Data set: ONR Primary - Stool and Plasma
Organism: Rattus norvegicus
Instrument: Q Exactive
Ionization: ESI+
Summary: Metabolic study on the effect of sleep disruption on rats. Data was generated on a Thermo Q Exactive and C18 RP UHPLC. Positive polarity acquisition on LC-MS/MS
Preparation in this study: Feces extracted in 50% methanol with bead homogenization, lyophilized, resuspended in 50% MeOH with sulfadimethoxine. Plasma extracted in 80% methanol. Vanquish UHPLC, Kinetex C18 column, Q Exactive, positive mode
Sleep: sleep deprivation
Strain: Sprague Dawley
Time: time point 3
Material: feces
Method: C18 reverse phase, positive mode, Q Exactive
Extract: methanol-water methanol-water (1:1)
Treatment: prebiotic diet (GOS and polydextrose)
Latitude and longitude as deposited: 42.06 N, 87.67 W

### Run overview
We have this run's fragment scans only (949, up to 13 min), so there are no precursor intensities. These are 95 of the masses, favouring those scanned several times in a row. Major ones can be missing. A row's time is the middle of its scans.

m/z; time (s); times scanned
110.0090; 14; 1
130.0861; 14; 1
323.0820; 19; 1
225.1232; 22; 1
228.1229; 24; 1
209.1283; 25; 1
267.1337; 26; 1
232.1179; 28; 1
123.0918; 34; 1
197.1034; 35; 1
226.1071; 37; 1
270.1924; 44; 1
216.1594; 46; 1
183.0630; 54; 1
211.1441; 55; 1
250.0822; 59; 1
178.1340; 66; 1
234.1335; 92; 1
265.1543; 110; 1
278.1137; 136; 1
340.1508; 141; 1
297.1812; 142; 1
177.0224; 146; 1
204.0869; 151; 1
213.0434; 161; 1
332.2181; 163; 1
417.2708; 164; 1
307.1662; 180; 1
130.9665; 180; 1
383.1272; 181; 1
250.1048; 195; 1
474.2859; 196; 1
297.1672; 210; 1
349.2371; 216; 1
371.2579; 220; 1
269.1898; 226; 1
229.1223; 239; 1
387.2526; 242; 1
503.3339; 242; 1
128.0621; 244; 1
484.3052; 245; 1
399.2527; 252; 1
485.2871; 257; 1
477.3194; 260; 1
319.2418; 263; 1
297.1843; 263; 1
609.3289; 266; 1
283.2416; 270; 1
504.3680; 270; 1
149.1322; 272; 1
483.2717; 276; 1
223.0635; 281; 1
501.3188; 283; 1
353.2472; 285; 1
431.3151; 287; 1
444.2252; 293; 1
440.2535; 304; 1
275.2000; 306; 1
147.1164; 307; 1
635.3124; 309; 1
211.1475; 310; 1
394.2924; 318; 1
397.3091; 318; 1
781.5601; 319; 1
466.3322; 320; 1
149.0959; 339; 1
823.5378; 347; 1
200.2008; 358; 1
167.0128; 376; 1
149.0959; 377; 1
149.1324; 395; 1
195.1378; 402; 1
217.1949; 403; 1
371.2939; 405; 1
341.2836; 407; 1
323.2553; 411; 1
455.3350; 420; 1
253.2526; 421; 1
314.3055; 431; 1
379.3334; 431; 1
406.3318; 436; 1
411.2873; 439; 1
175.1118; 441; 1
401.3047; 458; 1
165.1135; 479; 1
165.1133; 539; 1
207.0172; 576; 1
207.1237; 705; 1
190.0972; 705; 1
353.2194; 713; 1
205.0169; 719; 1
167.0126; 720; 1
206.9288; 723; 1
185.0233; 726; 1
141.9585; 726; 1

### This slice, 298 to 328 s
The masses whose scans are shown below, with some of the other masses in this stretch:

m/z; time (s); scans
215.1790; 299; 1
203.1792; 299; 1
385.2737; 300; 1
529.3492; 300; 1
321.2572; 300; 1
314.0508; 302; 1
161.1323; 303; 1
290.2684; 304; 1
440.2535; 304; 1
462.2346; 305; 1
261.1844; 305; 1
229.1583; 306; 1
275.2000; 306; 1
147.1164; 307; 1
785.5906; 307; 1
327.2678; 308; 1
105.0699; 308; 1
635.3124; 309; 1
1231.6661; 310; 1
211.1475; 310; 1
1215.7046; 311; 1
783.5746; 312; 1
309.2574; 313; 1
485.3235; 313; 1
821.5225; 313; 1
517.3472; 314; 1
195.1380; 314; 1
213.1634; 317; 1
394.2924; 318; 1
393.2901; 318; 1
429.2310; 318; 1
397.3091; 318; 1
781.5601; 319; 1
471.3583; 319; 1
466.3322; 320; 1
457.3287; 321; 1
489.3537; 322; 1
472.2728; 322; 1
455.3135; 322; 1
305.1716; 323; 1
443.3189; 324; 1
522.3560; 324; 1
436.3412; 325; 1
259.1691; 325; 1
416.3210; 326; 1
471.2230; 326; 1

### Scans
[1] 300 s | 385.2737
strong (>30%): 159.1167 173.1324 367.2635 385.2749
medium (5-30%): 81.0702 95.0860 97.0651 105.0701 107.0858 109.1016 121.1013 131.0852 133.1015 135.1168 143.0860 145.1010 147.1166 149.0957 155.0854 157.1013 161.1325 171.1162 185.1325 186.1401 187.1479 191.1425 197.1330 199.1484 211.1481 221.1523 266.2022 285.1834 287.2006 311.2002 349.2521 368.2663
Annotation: Level 3: related to the [M+H-H2O]+ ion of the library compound, CC(CCC(=O)O)C1CCC2C3C(O)CC4CC(=O)CCC4(C)C3CCC12C, with +C (+12.0000 Da). (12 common, 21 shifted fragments) That gives C25H37O3+. The formula is firmer than the structure.
Fragment ions:
95.0860 C7H11+
105.0701 C8H9+
107.0858 C8H11+
109.1016 C8H13+
121.1013 C9H13+
131.0852 C10H11+
133.1015 C10H13+
135.1168 C10H15+
143.0860 C11H11+
145.1010 C11H13+
147.1166 C11H15+
155.0854 C12H11+
157.1013 C12H13+
159.1167 C12H15+
161.1325 C12H17+
171.1162 C13H15+
173.1324 C13H17+
185.1325 C14H17+
187.1479 C14H19+
197.1330 C15H17+
199.1484 C15H19+
211.1481 C16H19+
266.2022 C20H26+•
349.2521 C25H33O+
367.2635 C25H35O2+
385.2749 precursor

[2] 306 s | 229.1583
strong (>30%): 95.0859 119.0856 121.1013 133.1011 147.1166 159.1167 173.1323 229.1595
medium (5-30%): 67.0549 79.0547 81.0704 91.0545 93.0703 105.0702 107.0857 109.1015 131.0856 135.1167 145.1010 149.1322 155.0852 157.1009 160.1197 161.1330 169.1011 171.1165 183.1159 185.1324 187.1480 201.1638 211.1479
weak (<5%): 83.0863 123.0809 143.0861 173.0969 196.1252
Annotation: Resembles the [M+H-H2O]+ spectrum of Sclareolide (CC1(C)CCCC2(C)C1CCC1(C)OC(=O)CC12, m/z 233.1900); the precursor differs by -H4. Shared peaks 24, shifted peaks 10. Ion formula C16H21O+. The link is tentative.
Fragment ions:
67.0549 C5H7+
79.0547 C6H7+
81.0704 C6H9+
83.0863 C6H11+
91.0545 C7H7+
93.0703 C7H9+
95.0859 C7H11+
105.0702 C8H9+
107.0857 C8H11+
109.1015 C8H13+
119.0856 C9H11+
121.1013 C9H13+
123.0809 C8H11O+
131.0856 C10H11+
133.1011 C10H13+
135.1167 C10H15+
143.0861 C11H11+
145.1010 C11H13+
147.1166 C11H15+
149.1322 C11H17+
155.0852 C12H11+
157.1009 C12H13+
159.1167 C12H15+
161.1330 C12H17+
169.1011 C13H13+
171.1165 C13H15+
173.0969 C12H13O+
173.1323 C13H17+
185.1324 C14H17+
187.1480 C14H19+
211.1479 C16H19+
229.1595 precursor

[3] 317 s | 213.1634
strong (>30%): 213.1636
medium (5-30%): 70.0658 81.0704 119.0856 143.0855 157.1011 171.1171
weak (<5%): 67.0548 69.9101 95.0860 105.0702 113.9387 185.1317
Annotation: Neutral losses: C2H4 to 185.1317, C3H6 to 171.1171, C4H8 to 157.1011. Small ions: 171.1171 C13H15+, 157.1011 C12H13+, 143.0855 C11H11+, 119.0856 C9H11+, 105.0702 C8H9+, 95.0860 C7H11+, 81.0704 C6H9+, 67.0548 C5H7+.

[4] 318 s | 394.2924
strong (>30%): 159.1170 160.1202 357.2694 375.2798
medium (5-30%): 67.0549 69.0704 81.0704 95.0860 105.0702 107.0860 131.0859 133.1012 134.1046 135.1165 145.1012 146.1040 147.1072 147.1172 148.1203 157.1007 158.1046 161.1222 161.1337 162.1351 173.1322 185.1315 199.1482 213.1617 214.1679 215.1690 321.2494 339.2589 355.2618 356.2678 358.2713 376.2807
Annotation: Small ions: 173.1322 C13H17+, 159.1170 C12H15+, 157.1007 C12H13+, 147.1172 C11H15+, 145.1012 C11H13+, 135.1165 C10H15+, 133.1012 C10H13+, 131.0859 C10H11+, 107.0860 C8H11+, 105.0702 C8H9+, 95.0860 C7H11+, 81.0704 C6H9+, 69.0704 C5H9+, 67.0549 C5H7+.

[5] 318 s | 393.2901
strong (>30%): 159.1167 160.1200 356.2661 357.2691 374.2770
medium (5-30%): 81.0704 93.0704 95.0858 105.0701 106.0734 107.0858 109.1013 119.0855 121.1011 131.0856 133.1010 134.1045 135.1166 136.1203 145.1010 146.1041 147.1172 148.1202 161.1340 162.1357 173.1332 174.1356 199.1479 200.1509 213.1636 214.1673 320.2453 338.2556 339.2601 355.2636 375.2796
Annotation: Small ions: 173.1332 C13H17+, 159.1167 C12H15+, 147.1172 C11H15+, 145.1010 C11H13+, 135.1166 C10H15+, 133.1010 C10H13+, 131.0856 C10H11+, 121.1011 C9H13+, 119.0855 C9H11+, 109.1013 C8H13+, 107.0858 C8H11+, 105.0701 C8H9+, 95.0858 C7H11+, 93.0704 C7H9+, 81.0704 C6H9+.

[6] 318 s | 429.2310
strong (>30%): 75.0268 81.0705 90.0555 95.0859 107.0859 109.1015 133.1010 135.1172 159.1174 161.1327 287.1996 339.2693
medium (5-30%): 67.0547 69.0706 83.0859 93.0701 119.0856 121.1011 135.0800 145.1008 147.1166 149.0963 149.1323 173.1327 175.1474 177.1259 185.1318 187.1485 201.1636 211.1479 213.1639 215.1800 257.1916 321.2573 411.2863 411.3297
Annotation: Small ions: 173.1327 C13H17+, 161.1327 C12H17+, 159.1174 C12H15+, 149.1323 C11H17+, 149.0963 C10H13O+, 147.1166 C11H15+, 145.1008 C11H13+, 135.1172 C10H15+, 133.1010 C10H13+, 121.1011 C9H13+, 119.0856 C9H11+, 109.1015 C8H13+, 107.0859 C8H11+, 95.0859 C7H11+, 93.0701 C7H9+, 90.0555 C3H8NO2+, 83.0859 C6H11+, 81.0705 C6H9+, 69.0706 C5H9+, 67.0547 C5H7+.

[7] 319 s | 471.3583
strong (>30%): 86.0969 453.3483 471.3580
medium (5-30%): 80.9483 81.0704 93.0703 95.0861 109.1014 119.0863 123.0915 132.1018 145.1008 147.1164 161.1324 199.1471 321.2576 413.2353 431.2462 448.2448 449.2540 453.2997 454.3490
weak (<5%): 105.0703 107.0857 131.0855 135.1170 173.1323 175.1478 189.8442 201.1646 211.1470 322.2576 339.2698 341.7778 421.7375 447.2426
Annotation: Composition C29H47N2O3+; not identified further.
Fragment ions:
81.0704 C6H9+
86.0969 C5H12N+
93.0703 C7H9+
95.0861 C7H11+
107.0857 C8H11+
109.1014 C8H13+
119.0863 C9H11+
123.0915 C7H11N2+
132.1018 C6H14NO2+
135.1170 C10H15+
145.1008 C11H13+
147.1164 C11H15+
161.1324 C12H17+
173.1323 C13H17+
175.1478 C13H19+
201.1646 C15H21+
321.2576 C24H33+
339.2698 C24H35O+
453.3483 C29H45N2O2+
471.3580 precursor

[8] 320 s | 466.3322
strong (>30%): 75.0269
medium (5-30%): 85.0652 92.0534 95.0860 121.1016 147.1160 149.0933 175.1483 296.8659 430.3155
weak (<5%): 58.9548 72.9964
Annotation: [M+H]+ of C27H47NO3S; a weak lead is CSCCNC(=O)CCC(C)C1CCC2C3C(O)CC4CC(O)CCC4(C)C3CCC12C or something close to it. Class: Steroids and steroid derivatives.
Fragment ions:
75.0269 C3H7S+
85.0652 C5H9O+
92.0534 C3H10NS+
95.0860 C7H11+
121.1016 C9H13+
147.1160 C11H15+
175.1483 C13H19+
430.3155 C27H44NOS+
Possible structures for C27H47NO3S [M+H]+ (probability):
CSCCNC(=O)CCC(C)C1CCC2C3C(O)CC4CC(O)CCC4(C)C3CCC12C (0.20)
CSCCNC(=O)CCC(C)C1CCC2C3CCC4CC(O)CCC4(C)C3CC(O)C12C (0.08)
CSCCNC(=O)CCC(C)C1CCC2C3CC(O)C4CC(O)CCC4(C)C3CCC12C (in silico) (0.05)
something else (0.67)

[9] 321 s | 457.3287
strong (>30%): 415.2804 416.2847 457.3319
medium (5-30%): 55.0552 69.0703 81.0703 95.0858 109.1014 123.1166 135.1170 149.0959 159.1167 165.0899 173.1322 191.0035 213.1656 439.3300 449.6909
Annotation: Ion formula probably C27H46NaO4+.

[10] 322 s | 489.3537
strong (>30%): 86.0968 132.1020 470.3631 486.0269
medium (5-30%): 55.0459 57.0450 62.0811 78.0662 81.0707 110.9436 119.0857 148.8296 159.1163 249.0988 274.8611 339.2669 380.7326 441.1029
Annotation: Small ions: 159.1163 C12H15+, 132.1020 C6H14NO2+, 119.0857 C9H11+, 86.0968 C5H12N+, 81.0707 C6H9+, 57.0450 C2H5N2+.

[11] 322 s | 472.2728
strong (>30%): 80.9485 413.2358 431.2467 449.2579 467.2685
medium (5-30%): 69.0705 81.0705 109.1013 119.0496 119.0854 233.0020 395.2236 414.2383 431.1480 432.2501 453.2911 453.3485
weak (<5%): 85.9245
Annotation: Small ions: 119.0854 C9H11+, 109.1013 C8H13+, 81.0705 C6H9+, 69.0705 C5H9+.

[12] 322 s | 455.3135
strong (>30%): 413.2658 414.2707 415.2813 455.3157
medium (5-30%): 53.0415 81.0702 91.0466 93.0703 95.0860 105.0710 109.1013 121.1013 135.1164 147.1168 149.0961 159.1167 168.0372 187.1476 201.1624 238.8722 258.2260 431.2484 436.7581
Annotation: Ion formula probably C29H43O4+. This scan alone may not settle the call.

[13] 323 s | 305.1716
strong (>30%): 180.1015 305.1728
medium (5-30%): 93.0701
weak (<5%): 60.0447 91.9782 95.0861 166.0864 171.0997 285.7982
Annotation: Small ions: 95.0861 C7H11+, 93.0701 C7H9+, 60.0447 C2H6NO+.

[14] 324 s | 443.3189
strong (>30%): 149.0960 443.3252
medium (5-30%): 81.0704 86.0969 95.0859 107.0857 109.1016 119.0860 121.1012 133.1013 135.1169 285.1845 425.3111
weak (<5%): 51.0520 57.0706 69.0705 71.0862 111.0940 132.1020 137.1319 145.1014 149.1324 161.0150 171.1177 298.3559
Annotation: Small ions: 171.1177 C13H15+, 149.1324 C11H17+, 145.1014 C11H13+, 137.1319 C10H17+, 135.1169 C10H15+, 133.1013 C10H13+, 132.1020 C6H14NO2+, 121.1012 C9H13+, 119.0860 C9H11+, 109.1016 C8H13+, 107.0857 C8H11+, 95.0859 C7H11+, 86.0969 C5H12N+, 81.0704 C6H9+, 71.0862 C5H11+, 69.0705 C5H9+, 57.0706 C4H9+.

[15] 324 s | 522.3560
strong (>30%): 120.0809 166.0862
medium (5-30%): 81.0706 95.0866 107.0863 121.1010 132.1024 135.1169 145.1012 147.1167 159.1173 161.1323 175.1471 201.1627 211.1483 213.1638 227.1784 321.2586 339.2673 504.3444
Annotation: Putatively Phenylalanine conjugated chenodeoxycholic acid (C33H49NO5, [M+H-H2O]+): OC1CC2CC(O)CCC2(C)C2CCC3(C)C(C(C)CCC(=O)NC(Cc4ccccc4)C(=O)O)CCC3C12 Could also be Phe-HDCA (CC(CCC(=O)NC(Cc1ccccc1)C(=O)O)C1CCC2C3CC(O)C4CC(O)CCC4(C)C3CCC12C).
Fragment ions:
81.0706 C6H9+
107.0863 C8H11+
120.0809 C8H10N+
121.1010 C9H13+
135.1169 C10H15+
145.1012 C11H13+
147.1167 C11H15+
159.1173 C12H15+
161.1323 C12H17+
166.0862 C9H12NO2+
211.1483 C16H19+
213.1638 C16H21+
321.2586 C24H33+
339.2673 C24H35O+

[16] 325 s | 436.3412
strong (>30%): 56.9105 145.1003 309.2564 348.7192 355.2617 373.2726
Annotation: Ion formula probably C26H46NO4+. This scan alone may not settle the call.

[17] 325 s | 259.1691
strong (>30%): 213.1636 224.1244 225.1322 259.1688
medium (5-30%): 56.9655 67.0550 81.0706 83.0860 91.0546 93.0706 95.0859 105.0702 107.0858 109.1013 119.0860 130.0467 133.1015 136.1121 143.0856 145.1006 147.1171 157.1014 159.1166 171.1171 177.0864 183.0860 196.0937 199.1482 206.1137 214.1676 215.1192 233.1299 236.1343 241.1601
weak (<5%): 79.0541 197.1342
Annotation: Composition C17H23O2+; not identified further.
Fragment ions:
67.0550 C5H7+
79.0541 C6H7+
81.0706 C6H9+
83.0860 C6H11+
91.0546 C7H7+
93.0706 C7H9+
95.0859 C7H11+
105.0702 C8H9+
107.0858 C8H11+
109.1013 C8H13+
119.0860 C9H11+
133.1015 C10H13+
143.0856 C11H11+
145.1006 C11H13+
147.1171 C11H15+
157.1014 C12H13+
159.1166 C12H15+
171.1171 C13H15+
199.1482 C15H19+
213.1636 C16H21+
259.1688 precursor

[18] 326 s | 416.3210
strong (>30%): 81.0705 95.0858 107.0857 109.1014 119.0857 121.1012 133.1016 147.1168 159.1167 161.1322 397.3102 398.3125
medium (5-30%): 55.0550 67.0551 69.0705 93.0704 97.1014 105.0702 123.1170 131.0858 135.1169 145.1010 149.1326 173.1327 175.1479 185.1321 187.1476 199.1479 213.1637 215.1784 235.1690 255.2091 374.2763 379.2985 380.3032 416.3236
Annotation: Small ions: 173.1327 C13H17+, 161.1322 C12H17+, 159.1167 C12H15+, 149.1326 C11H17+, 147.1168 C11H15+, 145.1010 C11H13+, 135.1169 C10H15+, 133.1016 C10H13+, 131.0858 C10H11+, 123.1170 C9H15+, 121.1012 C9H13+, 119.0857 C9H11+, 109.1014 C8H13+, 107.0857 C8H11+, 105.0702 C8H9+, 97.1014 C7H13+, 95.0858 C7H11+, 93.0704 C7H9+, 81.0705 C6H9+, 69.0705 C5H9+.

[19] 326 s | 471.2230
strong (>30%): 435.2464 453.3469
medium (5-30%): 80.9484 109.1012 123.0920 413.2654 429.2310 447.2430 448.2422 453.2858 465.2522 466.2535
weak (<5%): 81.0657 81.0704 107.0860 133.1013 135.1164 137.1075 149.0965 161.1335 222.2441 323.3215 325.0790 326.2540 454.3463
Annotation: Neutral losses: HCl to 435.2464. Small ions: 123.0920 C7H11N2+, 109.1012 C8H13+.

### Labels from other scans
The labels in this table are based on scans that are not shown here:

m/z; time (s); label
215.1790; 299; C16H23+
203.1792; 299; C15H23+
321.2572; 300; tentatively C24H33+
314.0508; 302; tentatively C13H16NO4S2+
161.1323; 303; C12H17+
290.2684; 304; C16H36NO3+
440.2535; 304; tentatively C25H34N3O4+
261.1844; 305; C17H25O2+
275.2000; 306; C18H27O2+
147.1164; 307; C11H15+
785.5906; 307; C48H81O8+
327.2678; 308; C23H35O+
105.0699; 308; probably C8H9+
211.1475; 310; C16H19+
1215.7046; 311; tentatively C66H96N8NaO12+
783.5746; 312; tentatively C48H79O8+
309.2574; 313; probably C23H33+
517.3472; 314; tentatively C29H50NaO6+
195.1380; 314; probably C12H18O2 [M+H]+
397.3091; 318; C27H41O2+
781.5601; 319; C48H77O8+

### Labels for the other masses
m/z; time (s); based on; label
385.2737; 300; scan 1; C25H37O3+
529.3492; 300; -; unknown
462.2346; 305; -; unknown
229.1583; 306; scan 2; C16H21O+
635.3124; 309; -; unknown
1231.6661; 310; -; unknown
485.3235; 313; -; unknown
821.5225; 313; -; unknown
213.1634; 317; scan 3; unknown
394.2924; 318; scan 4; unknown
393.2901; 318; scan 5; unknown
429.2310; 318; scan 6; unknown
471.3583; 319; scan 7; C29H47N2O3+
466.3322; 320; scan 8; tentatively CSCCNC(=O)CCC(C)C1CCC2C3C(O)CC4CC(O)CCC4(C)C3CCC12C or an isomer, C27H47NO3S [M+H]+
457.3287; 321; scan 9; tentatively C27H46NaO4+
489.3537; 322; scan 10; unknown
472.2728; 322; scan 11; unknown
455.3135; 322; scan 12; tentatively C29H43O4+
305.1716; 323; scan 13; unknown
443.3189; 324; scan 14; unknown
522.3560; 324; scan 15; putatively Phenylalanine conjugated chenodeoxycholic acid or an isomer, C33H49NO5 [M+H-H2O]+
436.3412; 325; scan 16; tentatively C26H46NO4+
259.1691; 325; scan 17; C17H23O2+
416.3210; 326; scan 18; unknown
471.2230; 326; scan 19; unknown